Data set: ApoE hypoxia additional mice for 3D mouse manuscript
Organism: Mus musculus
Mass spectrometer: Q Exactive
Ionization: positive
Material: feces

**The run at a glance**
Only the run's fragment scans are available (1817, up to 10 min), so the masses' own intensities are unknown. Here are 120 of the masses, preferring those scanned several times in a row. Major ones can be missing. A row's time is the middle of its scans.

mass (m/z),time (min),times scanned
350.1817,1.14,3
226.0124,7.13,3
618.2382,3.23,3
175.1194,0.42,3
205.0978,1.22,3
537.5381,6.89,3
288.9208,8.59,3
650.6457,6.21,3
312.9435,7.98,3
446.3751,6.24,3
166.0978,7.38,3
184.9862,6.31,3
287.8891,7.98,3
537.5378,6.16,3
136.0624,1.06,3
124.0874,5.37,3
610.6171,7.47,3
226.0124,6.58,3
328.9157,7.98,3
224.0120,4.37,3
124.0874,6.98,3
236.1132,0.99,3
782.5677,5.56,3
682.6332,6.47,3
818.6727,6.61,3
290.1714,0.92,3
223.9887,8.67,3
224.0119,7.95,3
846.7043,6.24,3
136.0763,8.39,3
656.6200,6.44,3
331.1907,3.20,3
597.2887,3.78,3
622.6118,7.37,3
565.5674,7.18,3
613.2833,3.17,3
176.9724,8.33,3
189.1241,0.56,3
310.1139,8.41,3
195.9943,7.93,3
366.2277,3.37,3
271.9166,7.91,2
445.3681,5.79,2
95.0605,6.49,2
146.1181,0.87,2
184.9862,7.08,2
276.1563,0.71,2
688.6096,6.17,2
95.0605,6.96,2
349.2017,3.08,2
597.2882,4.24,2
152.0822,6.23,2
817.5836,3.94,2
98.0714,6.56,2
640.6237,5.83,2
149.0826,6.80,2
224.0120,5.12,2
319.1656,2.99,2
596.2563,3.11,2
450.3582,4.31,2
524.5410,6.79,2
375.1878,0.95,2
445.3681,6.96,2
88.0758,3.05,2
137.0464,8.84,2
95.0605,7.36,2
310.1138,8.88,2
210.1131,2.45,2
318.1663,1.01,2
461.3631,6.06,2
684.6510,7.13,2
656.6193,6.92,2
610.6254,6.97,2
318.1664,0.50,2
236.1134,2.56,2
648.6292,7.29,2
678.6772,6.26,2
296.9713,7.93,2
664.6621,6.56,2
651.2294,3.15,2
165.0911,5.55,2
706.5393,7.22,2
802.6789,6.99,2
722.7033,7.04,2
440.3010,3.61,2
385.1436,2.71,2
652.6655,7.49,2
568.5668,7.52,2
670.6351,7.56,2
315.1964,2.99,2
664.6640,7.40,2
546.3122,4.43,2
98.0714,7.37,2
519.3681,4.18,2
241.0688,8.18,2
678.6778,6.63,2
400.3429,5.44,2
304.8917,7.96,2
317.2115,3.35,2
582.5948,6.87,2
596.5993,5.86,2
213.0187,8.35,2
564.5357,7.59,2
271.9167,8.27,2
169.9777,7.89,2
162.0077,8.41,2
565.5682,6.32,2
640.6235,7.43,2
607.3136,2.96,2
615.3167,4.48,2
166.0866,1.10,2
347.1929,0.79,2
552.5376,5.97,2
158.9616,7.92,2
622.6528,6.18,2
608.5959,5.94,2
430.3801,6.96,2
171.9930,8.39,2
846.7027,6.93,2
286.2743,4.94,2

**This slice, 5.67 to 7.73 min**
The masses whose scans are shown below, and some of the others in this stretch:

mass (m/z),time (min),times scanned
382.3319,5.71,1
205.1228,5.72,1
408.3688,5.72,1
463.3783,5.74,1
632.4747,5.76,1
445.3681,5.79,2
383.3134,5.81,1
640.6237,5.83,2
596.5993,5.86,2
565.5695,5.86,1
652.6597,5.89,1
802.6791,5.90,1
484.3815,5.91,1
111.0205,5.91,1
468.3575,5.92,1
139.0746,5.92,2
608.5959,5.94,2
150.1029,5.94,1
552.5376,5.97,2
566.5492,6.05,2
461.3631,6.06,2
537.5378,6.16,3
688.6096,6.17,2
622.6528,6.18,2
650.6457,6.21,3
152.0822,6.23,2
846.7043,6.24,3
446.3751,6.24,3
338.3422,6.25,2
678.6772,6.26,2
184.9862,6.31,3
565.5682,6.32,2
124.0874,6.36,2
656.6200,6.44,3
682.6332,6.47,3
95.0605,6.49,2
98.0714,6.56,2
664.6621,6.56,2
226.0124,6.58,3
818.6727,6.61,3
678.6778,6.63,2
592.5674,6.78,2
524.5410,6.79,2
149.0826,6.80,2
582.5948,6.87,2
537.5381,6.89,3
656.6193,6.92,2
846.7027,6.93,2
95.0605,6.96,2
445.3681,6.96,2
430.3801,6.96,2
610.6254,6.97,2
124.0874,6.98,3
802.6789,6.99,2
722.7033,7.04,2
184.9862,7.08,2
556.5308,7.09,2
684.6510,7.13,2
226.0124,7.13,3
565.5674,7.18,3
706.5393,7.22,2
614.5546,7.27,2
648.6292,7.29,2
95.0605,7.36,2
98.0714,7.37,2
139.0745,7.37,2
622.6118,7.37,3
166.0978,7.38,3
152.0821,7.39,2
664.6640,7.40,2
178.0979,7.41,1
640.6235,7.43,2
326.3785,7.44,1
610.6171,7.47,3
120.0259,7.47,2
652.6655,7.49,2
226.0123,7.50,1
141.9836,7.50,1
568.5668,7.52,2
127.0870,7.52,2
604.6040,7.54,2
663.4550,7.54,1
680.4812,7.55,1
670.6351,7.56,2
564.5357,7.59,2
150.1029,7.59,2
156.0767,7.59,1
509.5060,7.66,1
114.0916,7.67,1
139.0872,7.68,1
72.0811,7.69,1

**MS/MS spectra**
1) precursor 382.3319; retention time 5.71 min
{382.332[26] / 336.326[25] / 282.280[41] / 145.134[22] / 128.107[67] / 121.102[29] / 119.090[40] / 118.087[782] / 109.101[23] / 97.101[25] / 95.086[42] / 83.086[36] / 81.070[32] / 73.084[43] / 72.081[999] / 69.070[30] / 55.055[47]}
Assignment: A weak lead: FA 18:1 amide of valine, C23H43NO3, [M+H]+.
Peak formulas, by exact mass:
- 55.055: C4H7+
- 72.081: C4H10N+
- 95.086: C7H11+
- 118.087: C5H12NO2+
- 128.107: C7H14NO+
- 282.280: C18H36NO+
- 382.332: precursor

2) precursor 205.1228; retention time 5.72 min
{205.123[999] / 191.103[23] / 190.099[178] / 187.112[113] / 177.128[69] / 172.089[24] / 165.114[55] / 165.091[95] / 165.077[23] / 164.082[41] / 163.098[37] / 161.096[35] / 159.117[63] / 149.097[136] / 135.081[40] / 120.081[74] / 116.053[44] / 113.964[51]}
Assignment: Mass differences fit H2O to 187.112, CO to 177.128, CH2O2 to 159.117. Tentative formulas, best first: C13H17O2+, score 0.92. Under C13H17O2+: assigned ions: 187.112 C13H15O+, 177.128 C12H17O+, 165.091 C10H13O2+, 161.096 C11H13O+, 159.117 C12H15+, 149.097 C10H13O+, 135.081 C9H11O+. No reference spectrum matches.

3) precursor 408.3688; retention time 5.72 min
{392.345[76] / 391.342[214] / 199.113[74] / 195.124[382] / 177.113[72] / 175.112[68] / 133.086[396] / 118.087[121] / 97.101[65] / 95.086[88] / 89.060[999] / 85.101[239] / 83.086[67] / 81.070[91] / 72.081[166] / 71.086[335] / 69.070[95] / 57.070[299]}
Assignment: [M+NH4]+ of C22H46O5; a weak lead is 2-[2-[2-(2-tetradecoxyethoxy)ethoxy]ethoxy]ethanol, CCCCCCCCCCCCCCOCCOCCOCCOCCO or something close to it. Class: Organooxygen compounds.
Peak formulas, by exact mass:
- 57.070: C4H9+
- 69.070: C5H9+
- 71.086: C5H11+
- 81.070: C6H9+
- 83.086: C6H11+
- 85.101: C6H13+
- 95.086: C7H11+
- 97.101: C7H13+
- 195.124: C8H19O5+
- 391.342: C22H47O5+

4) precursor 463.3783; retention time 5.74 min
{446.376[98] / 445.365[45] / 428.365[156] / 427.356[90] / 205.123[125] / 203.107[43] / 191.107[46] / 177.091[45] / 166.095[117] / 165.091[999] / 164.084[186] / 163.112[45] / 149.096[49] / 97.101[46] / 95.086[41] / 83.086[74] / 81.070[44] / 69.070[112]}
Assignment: [M+H]+ of C29H50O4; a weak lead is Cc1c(C)c2c(c(C)c1O)CCC(C)(CCCC(C)CCCC(C)(O)CCCC(C)(C)O)O2 or something close to it. Class: Prenol lipids.
Peak formulas, by exact mass:
- 69.070: C5H9+
- 81.070: C6H9+
- 83.086: C6H11+
- 95.086: C7H11+
- 97.101: C7H13+
- 149.096: C10H13O+
- 163.112: C11H15O+
- 164.084: C10H12O2+•
- 165.091: C10H13O2+
- 177.091: C11H13O2+
- 191.107: C12H15O2+
- 203.107: C13H15O2+
- 205.123: C13H17O2+
- 428.365: C29H48O2+•
Ranked candidates for C29H50O4 [M+H]+:
- Cc1c(C)c2c(c(C)c1O)CCC(C)(CCCC(C)CCCC(C)(O)CCCC(C)(C)O)O2 (14%)
- Cc1c(C)c2c(c(C)c1O)CCC(C)(CCCC(C)CC(O)CC(C)CCCC(C)(C)O)O2 (5%)
- none of these (81%)

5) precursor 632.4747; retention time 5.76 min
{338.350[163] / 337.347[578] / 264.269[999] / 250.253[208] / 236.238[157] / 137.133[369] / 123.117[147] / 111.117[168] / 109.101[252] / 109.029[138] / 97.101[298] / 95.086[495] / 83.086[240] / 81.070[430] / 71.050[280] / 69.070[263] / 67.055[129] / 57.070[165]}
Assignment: Tentative formulas, best first: C34H66NO9+, score 0.68. Under C34H66NO9+: assigned ions: 337.347 C23H45O+, 264.269 C18H34N+, 250.253 C17H32N+, 236.238 C16H30N+, 137.133 C10H17+, 123.117 C9H15+, 111.117 C8H15+, 109.101 C8H13+, 109.029 C6H5O2+, 97.101 C7H13+, 95.086 C7H11+, 83.086 C6H11+, 81.070 C6H9+, 71.050 C4H7O+, 69.070 C5H9+, 67.055 C5H7+, 57.070 C4H9+. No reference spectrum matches.

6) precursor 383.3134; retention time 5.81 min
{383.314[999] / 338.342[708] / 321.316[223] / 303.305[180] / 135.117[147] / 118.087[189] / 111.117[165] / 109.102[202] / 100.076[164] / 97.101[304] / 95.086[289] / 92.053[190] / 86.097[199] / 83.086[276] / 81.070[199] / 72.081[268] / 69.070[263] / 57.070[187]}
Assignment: By mass alone: 135.117 C10H15+, 118.087 C5H12NO2+, 111.117 C8H15+, 109.102 C8H13+, 100.076 C5H10NO+, 97.101 C7H13+, 95.086 C7H11+, 86.097 C5H12N+, 83.086 C6H11+, 81.070 C6H9+, 72.081 C4H10N+, 69.070 C5H9+, 57.070 C4H9+. Formula: undetermined. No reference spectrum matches.

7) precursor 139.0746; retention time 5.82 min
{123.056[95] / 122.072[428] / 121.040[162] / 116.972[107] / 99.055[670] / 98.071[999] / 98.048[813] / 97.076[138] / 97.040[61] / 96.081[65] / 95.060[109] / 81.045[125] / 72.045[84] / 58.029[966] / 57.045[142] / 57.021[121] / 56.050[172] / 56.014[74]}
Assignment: By mass alone: 123.056 C6H7N2O+, 122.072 C6H8N3+, 99.055 C4H7N2O+, 98.071 C4H8N3+, 97.076 C5H9N2+, 97.040 C4H5N2O+, 95.060 C5H7N2+, 81.045 C4H5N2+, 72.045 C3H6NO+. Formula: undetermined. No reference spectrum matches.

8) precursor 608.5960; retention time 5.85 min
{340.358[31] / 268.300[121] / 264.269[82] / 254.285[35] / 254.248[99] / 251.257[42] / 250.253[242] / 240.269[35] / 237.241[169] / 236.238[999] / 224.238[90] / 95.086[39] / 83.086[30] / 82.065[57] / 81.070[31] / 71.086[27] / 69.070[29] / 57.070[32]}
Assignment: Likely formula C39H77NO3 ([M+H]+, ion C39H78NO3+). Class: Sphingolipids.
Peak formulas, by exact mass:
- 82.065: C5H8N+
- 224.238: C15H30N+
- 236.238: C16H30N+
- 250.253: C17H32N+
- 254.248: C16H32NO+
- 264.269: C18H34N+
- 268.300: C18H38N+

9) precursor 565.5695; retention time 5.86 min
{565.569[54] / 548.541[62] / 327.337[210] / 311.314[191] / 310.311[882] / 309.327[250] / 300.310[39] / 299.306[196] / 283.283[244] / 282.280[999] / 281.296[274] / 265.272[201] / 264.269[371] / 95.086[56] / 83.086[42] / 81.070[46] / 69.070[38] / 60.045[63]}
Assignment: [M+H]+ of C36H72N2O2; probably N-[2-(hexadecanoylamino)ethyl]octadecanamide, CCCCCCCCCCCCCCCCCC(=O)NCCNC(=O)CCCCCCCCCCCCCCC or a near isomer.
Peak formulas, by exact mass:
- 60.045: C2H6NO+
- 81.070: C6H9+
- 83.086: C6H11+
- 95.086: C7H11+
- 264.269: C18H34N+
- 281.296: C18H37N2+
- 282.280: C18H36NO+
- 299.306: C18H39N2O+
- 309.327: C20H41N2+
- 310.311: C20H40NO+
- 327.337: C20H43N2O+
- 548.541: C36H70NO2+
- 565.569: precursor

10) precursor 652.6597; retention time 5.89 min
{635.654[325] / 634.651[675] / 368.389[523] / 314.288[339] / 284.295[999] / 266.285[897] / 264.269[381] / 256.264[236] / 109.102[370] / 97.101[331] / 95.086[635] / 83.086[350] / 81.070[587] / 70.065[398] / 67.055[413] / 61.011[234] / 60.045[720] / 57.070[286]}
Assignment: A weak lead: Cer 42:0;O2, C42H85NO3, [M+H]+.
Peak formulas, by exact mass:
- 57.070: C4H9+
- 60.045: C2H6NO+
- 67.055: C5H7+
- 70.065: C4H8N+
- 81.070: C6H9+
- 83.086: C6H11+
- 95.086: C7H11+
- 97.101: C7H13+
- 109.102: C8H13+
- 256.264: C16H34NO+
- 264.269: C18H34N+
- 266.285: C18H36N+
- 284.295: C18H38NO+
- 368.389: C24H50NO+
- 634.651: C42H84NO2+

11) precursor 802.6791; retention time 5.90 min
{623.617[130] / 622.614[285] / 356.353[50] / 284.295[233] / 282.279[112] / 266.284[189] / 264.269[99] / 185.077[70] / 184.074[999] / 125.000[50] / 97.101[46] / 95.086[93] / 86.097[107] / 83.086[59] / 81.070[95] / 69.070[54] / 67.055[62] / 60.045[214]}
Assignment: By mass alone: 95.086 C7H11+, 86.097 C5H12N+, 83.086 C6H11+, 81.070 C6H9+, 69.070 C5H9+, 67.055 C5H7+, 60.045 C2H6NO+. Formula: undetermined. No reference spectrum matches.

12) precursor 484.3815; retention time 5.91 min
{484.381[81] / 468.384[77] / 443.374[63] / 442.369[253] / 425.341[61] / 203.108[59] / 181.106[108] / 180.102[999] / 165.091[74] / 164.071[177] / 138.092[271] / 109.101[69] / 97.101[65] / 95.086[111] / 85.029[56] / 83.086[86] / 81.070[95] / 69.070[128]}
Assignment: By mass alone: 138.092 C8H12NO+, 109.101 C8H13+, 97.101 C7H13+, 95.086 C7H11+, 85.029 C4H5O2+, 83.086 C6H11+, 81.070 C6H9+, 69.070 C5H9+. Tentative formulas, best first: C28H54NO3S+, score 0.11. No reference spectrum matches.

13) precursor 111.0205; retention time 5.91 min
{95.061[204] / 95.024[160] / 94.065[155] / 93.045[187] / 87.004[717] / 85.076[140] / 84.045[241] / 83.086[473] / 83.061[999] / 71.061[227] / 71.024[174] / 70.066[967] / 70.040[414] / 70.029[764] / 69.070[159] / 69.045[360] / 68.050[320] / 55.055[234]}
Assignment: By mass alone: 95.024 C4H3N2O+, 71.024 C2H3N2O+. Formula: undetermined. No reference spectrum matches.

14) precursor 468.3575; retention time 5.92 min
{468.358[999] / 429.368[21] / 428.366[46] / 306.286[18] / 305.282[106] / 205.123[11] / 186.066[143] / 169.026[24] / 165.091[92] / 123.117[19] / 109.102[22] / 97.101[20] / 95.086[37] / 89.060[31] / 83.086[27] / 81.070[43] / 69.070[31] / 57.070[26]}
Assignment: By mass alone: 123.117 C9H15+, 109.102 C8H13+, 97.101 C7H13+, 95.086 C7H11+, 89.060 C4H9O2+, 83.086 C6H11+, 81.070 C6H9+, 69.070 C5H9+, 57.070 C4H9+. Formula: undetermined. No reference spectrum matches.

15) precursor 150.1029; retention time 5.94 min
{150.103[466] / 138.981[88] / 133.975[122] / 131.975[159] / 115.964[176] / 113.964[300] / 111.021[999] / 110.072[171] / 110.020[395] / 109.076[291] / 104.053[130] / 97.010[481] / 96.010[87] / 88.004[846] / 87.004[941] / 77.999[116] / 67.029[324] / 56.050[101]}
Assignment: Tentative composition C8H12N3+. The call may need more than this one scan. Much of the strong signal is not assigned to this ion.

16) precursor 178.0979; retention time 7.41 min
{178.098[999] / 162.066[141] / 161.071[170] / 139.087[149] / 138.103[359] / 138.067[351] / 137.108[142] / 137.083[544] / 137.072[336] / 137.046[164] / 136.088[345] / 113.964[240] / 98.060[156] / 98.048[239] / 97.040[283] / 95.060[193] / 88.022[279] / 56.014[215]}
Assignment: Tentative composition C9H12N3O+. The call may need more than this one scan.
Peak formulas, by exact mass:
- 56.014: C2H2NO+
- 95.060: C5H7N2+
- 97.040: C4H5N2O+
- 98.060: C5H8NO+
- 136.088: C7H10N3+
- 137.072: C7H9N2O+
- 138.067: C6H8N3O+
- 139.087: C7H11N2O+
- 161.071: C9H9N2O+
- 162.066: C8H8N3O+
- 178.098: precursor

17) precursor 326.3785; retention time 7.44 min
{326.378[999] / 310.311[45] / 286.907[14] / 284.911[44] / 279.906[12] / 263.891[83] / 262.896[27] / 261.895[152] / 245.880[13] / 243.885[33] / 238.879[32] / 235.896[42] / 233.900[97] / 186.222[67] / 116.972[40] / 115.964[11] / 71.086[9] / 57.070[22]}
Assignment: Tentative composition C22H48N+. The call may need more than this one scan.

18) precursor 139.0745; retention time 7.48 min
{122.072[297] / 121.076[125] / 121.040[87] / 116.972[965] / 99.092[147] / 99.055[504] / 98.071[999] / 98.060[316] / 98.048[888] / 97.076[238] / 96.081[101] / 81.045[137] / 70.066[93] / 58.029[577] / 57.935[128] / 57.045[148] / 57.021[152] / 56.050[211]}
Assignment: By mass alone: 122.072 C6H8N3+, 99.055 C4H7N2O+, 98.071 C4H8N3+, 98.060 C5H8NO+, 97.076 C5H9N2+, 81.045 C4H5N2+, 70.066 C4H8N+. Formula: undetermined. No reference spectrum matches.

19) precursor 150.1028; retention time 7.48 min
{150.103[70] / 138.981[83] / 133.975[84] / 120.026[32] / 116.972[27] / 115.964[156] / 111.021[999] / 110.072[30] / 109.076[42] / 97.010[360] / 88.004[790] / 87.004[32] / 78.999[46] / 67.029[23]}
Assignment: Tentative composition C8H12N3+. This ion alone may not settle the call. Much of the strong signal is not assigned to this ion.

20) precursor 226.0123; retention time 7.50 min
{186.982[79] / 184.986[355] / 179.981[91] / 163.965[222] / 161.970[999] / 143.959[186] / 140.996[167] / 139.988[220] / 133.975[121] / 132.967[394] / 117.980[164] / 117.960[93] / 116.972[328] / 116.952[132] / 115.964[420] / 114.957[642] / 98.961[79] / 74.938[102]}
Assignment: Reads as inorganic or metal-containing ion.

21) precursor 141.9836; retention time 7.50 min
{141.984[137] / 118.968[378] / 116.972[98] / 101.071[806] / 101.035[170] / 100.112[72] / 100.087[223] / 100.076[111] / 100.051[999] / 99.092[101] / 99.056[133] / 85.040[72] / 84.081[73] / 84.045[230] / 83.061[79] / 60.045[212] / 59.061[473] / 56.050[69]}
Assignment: Formula: undetermined. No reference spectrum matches.

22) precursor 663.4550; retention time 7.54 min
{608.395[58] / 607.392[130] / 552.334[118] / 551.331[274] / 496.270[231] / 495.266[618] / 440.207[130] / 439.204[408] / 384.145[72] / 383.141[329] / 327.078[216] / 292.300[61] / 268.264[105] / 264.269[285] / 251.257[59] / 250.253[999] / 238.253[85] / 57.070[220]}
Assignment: Ion formula C42H64O4P+; adduct and structure open.
Peak formulas, by exact mass:
- 57.070: C4H9+
- 327.078: C18H16O4P+
- 383.141: C22H24O4P+
- 439.204: C26H32O4P+
- 495.266: C30H40O4P+
- 551.331: C34H48O4P+
- 607.392: C38H56O4P+

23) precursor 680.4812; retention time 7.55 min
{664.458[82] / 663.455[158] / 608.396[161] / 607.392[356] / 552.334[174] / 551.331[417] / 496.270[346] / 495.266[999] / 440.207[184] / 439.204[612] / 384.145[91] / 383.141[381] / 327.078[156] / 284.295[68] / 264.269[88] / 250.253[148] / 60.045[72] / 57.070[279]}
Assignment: Likely Tris(2,4-di-tert-butylphenyl)phosphate, CC(C)(C)c1ccc(OP(=O)(Oc2ccc(C(C)(C)C)cc2C(C)(C)C)Oc2ccc(C(C)(C)C)cc2C(C)(C)C)c(C(C)(C)C)c1 (C42H63O4P, [M+NH4]+). Class: Organic phosphoric acids and derivatives.
Peak formulas, by exact mass:
- 57.070: C4H9+ (*C(C)(C)C)
- 250.253: C17H32N+
- 264.269: C18H34N+
- 284.295: C18H38NO+
- 327.078: C18H16O4P+
- 383.141: C22H24O4P+
- 439.204: C26H32O4P+
- 495.266: C30H40O4P+
- 551.331: C34H48O4P+
- 607.392: C38H56O4P+
- 663.455: C42H64O4P+
Ranked candidates for C42H63O4P [M+NH4]+:
- Tris(2,4-di-tert-butylphenyl)phosphate, CC(C)(C)c1ccc(OP(=O)(Oc2ccc(C(C)(C)C)cc2C(C)(C)C)Oc2ccc(C(C)(C)C)cc2C(C)(C)C)c(C(C)(C)C)c1 (75%)
- none of these (25%)

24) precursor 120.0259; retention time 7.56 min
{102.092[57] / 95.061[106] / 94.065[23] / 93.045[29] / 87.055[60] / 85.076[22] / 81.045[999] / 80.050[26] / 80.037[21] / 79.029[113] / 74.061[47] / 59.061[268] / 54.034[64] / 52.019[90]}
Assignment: Formula: undetermined. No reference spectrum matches.

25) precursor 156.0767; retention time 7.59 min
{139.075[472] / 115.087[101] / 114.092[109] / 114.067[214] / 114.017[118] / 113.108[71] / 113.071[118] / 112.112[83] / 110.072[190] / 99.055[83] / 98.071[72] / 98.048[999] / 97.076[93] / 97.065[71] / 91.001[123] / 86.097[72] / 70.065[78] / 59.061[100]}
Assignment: Likely formula C6H9N3O2 ([M+H]+, ion C6H10N3O2+).
Peak formulas, by exact mass:
- 59.061: C2H7N2+
- 70.065: C4H8N+
- 97.076: C5H9N2+
- 98.071: C4H8N3+
- 99.055: C4H7N2O+
- 110.072: C5H8N3+
- 113.071: C5H9N2O+
- 114.067: C4H8N3O+
- 139.075: C6H9N3O+•

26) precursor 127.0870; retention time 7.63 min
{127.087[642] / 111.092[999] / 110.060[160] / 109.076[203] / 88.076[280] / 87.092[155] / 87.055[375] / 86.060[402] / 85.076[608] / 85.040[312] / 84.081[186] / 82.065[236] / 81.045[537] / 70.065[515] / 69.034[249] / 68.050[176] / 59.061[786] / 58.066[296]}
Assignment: Ion formula C6H11N2O+; adduct and structure open.
Peak formulas, by exact mass:
- 58.066: C3H8N+
- 59.061: C2H7N2+
- 68.050: C4H6N+
- 69.034: C4H5O+
- 70.065: C4H8N+
- 81.045: C4H5N2+
- 82.065: C5H8N+
- 84.081: C5H10N+
- 85.040: C3H5N2O+
- 85.076: C4H9N2+
- 86.060: C4H8NO+
- 87.055: C3H7N2O+
- 88.076: C4H10NO+
- 109.076: C6H9N2+
- 110.060: C6H8NO+
- 127.087: precursor

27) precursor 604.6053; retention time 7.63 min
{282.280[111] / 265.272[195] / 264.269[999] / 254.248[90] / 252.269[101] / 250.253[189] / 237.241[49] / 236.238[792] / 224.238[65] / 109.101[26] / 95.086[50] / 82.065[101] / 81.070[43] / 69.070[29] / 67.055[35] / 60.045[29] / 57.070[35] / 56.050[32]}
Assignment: Cer 40:1;O2, C40H79NO3, [M+H-H2O]+; ceramide by its class-specific fragments.
Peak formulas, by exact mass:
- 81.070: C6H9+
- 82.065: C5H8N+
- 95.086: C7H11+
- 224.238: C15H30N+
- 236.238: C16H30N+
- 250.253: C17H32N+
- 252.269: C17H34N+
- 254.248: C16H32NO+
- 264.269: C18H34N+
- 282.280: C18H36NO+

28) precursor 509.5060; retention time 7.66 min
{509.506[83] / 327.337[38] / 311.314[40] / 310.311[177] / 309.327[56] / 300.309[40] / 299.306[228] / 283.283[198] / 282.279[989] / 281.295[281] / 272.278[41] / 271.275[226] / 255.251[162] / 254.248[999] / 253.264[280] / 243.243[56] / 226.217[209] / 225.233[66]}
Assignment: [M+H]+ of C32H64N2O2; probably N-[2-(tetradecanoylamino)ethyl]hexadecanamide, CCCCCCCCCCCCCCCC(=O)NCCNC(=O)CCCCCCCCCCCCC or a near isomer.
Peak formulas, by exact mass:
- 225.233: C14H29N2+
- 226.217: C14H28NO+
- 243.243: C14H31N2O+
- 253.264: C16H33N2+
- 254.248: C16H32NO+
- 271.275: C16H35N2O+
- 281.295: C18H37N2+
- 282.279: C18H36NO+
- 299.306: C18H39N2O+
- 309.327: C20H41N2+
- 310.311: C20H40NO+
- 509.506: precursor

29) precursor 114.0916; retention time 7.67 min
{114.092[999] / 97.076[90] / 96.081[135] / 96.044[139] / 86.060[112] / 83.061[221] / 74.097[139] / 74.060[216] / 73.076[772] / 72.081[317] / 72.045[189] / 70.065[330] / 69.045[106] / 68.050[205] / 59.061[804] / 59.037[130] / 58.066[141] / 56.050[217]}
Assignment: Likely formula C6H11NO ([M+H]+, ion C6H12NO+).

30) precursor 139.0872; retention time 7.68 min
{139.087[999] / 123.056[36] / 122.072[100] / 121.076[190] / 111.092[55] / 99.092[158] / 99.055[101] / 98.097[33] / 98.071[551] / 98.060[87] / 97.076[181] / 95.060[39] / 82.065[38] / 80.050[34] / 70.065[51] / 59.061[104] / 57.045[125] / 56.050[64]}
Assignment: Likely formula C7H10N2O ([M+H]+, ion C7H11N2O+).
Peak formulas, by exact mass:
- 56.050: C3H6N+
- 57.045: C2H5N2+
- 59.061: C2H7N2+
- 70.065: C4H8N+
- 80.050: C5H6N+
- 82.065: C5H8N+
- 95.060: C5H7N2+
- 97.076: C5H9N2+
- 98.060: C5H8NO+
- 99.055: C4H7N2O+
- 111.092: C6H11N2+
- 121.076: C7H9N2+
- 123.056: C6H7N2O+
- 139.087: precursor

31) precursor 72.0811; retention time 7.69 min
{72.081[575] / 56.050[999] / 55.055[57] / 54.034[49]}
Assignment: Likely formula C4H9N ([M+H]+, ion C4H10N+).
Peak formulas, by exact mass:
- 55.055: C4H7+
- 56.050: C3H6N+
- 72.081: precursor
Ranked candidates for C4H9N [M+H]+:
- Pyrrolidine, C1CCNC1 (18%)
- 3-Buten-1-amine, C=CCCN (8%)
- cyclopropyl(methanidyl)azanium, [CH2-][NH2+]C1CC1 (3%)
- none of these (71%)

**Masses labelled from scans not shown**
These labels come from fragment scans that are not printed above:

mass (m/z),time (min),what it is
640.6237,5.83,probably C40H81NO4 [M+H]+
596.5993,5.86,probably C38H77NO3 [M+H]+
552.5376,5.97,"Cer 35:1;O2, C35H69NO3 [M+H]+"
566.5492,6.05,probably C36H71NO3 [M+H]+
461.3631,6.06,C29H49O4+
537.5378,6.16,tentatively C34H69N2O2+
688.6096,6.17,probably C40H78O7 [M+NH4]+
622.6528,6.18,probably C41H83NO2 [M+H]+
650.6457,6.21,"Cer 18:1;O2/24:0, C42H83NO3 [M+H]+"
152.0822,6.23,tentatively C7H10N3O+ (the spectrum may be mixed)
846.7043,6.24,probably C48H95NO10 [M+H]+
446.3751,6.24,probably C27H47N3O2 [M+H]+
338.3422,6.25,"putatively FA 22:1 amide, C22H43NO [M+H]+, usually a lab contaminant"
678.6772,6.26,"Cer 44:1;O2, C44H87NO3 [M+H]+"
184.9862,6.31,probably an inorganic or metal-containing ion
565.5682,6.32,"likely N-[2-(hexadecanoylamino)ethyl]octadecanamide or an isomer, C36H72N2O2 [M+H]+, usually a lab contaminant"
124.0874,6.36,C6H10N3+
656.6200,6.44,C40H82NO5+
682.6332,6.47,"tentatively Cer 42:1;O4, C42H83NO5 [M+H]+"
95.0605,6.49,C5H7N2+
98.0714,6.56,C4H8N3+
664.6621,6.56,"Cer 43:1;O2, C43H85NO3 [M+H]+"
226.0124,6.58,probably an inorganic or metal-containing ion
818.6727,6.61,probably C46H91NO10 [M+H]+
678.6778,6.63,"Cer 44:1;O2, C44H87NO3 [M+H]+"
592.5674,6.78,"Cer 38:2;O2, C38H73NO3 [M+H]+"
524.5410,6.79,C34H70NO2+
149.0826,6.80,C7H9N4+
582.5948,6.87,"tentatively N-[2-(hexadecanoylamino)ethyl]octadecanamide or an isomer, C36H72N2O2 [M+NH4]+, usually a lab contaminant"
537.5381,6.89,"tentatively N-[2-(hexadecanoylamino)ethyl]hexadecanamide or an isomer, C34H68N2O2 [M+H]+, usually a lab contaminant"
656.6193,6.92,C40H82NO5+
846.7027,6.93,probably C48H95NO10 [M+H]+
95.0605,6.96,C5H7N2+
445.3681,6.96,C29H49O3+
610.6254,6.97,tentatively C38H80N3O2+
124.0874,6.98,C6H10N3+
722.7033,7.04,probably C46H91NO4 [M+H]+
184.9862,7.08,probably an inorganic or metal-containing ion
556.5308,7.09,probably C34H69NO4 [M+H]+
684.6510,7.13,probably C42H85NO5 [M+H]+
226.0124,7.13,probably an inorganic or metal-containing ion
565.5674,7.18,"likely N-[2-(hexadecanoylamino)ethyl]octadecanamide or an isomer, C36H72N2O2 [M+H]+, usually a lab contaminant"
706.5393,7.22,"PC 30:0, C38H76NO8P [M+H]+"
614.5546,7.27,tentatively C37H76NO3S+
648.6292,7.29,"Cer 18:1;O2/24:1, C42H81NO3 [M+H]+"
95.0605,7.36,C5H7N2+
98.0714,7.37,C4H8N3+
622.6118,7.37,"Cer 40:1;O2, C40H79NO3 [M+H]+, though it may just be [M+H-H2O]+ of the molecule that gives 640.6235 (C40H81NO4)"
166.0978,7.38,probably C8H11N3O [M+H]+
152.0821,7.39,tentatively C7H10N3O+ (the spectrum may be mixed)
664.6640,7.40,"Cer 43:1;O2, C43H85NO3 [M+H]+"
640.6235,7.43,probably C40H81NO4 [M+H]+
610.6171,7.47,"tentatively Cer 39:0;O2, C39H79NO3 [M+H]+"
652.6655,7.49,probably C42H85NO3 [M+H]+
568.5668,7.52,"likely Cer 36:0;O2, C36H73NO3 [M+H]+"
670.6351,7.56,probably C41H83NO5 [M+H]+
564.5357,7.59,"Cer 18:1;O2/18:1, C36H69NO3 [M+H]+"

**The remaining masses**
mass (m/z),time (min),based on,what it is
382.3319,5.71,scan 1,"tentatively FA 18:1 amide of valine, C23H43NO3 [M+H]+"
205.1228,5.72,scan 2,unassigned
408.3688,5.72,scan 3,"tentatively 2-[2-[2-(2-tetradecoxyethoxy)ethoxy]ethoxy]ethanol or an isomer, C22H46O5 [M+NH4]+, usually a lab contaminant"
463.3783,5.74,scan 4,"tentatively Cc1c(C)c2c(c(C)c1O)CCC(C)(CCCC(C)CCCC(C)(O)CCCC(C)(C)O)O2 or an isomer, C29H50O4 [M+H]+"
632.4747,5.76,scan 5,unassigned
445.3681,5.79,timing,probably [M+H-H2O]+ of the molecule that gives 463.3783 (C29H50O4)
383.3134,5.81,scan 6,unassigned
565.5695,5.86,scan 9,"likely N-[2-(hexadecanoylamino)ethyl]octadecanamide or an isomer, C36H72N2O2 [M+H]+, usually a lab contaminant"
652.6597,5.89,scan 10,"tentatively Cer 42:0;O2, C42H85NO3 [M+H]+"
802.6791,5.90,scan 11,unassigned
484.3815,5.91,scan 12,unassigned
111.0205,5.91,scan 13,unassigned
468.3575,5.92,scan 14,unassigned
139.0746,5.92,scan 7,unassigned
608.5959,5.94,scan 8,probably C39H77NO3 [M+H]+
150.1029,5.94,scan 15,tentatively C8H12N3+ (the spectrum may be mixed)
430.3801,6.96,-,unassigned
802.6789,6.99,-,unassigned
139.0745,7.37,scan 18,unassigned
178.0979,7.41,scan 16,tentatively C9H12N3O+
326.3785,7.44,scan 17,tentatively C22H48N+
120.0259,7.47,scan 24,unassigned
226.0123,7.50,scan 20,probably an inorganic or metal-containing ion
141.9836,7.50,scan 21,unassigned
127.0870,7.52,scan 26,C6H11N2O+
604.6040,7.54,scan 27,"Cer 40:1;O2, C40H79NO3 [M+H-H2O]+"
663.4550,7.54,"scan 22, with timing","probably [M+H]+ of the molecule that gives 680.4812 (likely Tris(2,4-di-tert-butylphenyl)phosphate), usually a lab contaminant"
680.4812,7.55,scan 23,"likely Tris(2,4-di-tert-butylphenyl)phosphate, C42H63O4P [M+NH4]+, usually a lab contaminant"
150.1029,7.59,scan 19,tentatively C8H12N3+ (the spectrum may be mixed)
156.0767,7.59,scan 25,probably C6H9N3O2 [M+H]+
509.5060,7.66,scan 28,"likely N-[2-(tetradecanoylamino)ethyl]hexadecanamide or an isomer, C32H64N2O2 [M+H]+, usually a lab contaminant"
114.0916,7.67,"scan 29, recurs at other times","probably C6H11NO [M+H]+ (perhaps background, or a peak's tail)"
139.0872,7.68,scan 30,probably C7H10N2O [M+H]+
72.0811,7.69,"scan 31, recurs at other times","probably C4H9N [M+H]+ (perhaps background, or a peak's tail)"

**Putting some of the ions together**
- At 5.74 min, 2 masses probably come from one molecule, tentatively Cc1c(C)c2c(c(C)c1O)CCC(C)(CCCC(C)CCCC(C)(O)CCCC(C)(C)O)O2 or an isomer (C29H50O4): 463.3783 [M+H]+ and 445.3681 [M+H-H2O]+.
- At 7.55 min, 2 masses probably come from one molecule, likely Tris(2,4-di-tert-butylphenyl)phosphate (C42H63O4P), usually a lab contaminant: 680.4812 [M+NH4]+ and 663.4550 [M+H]+.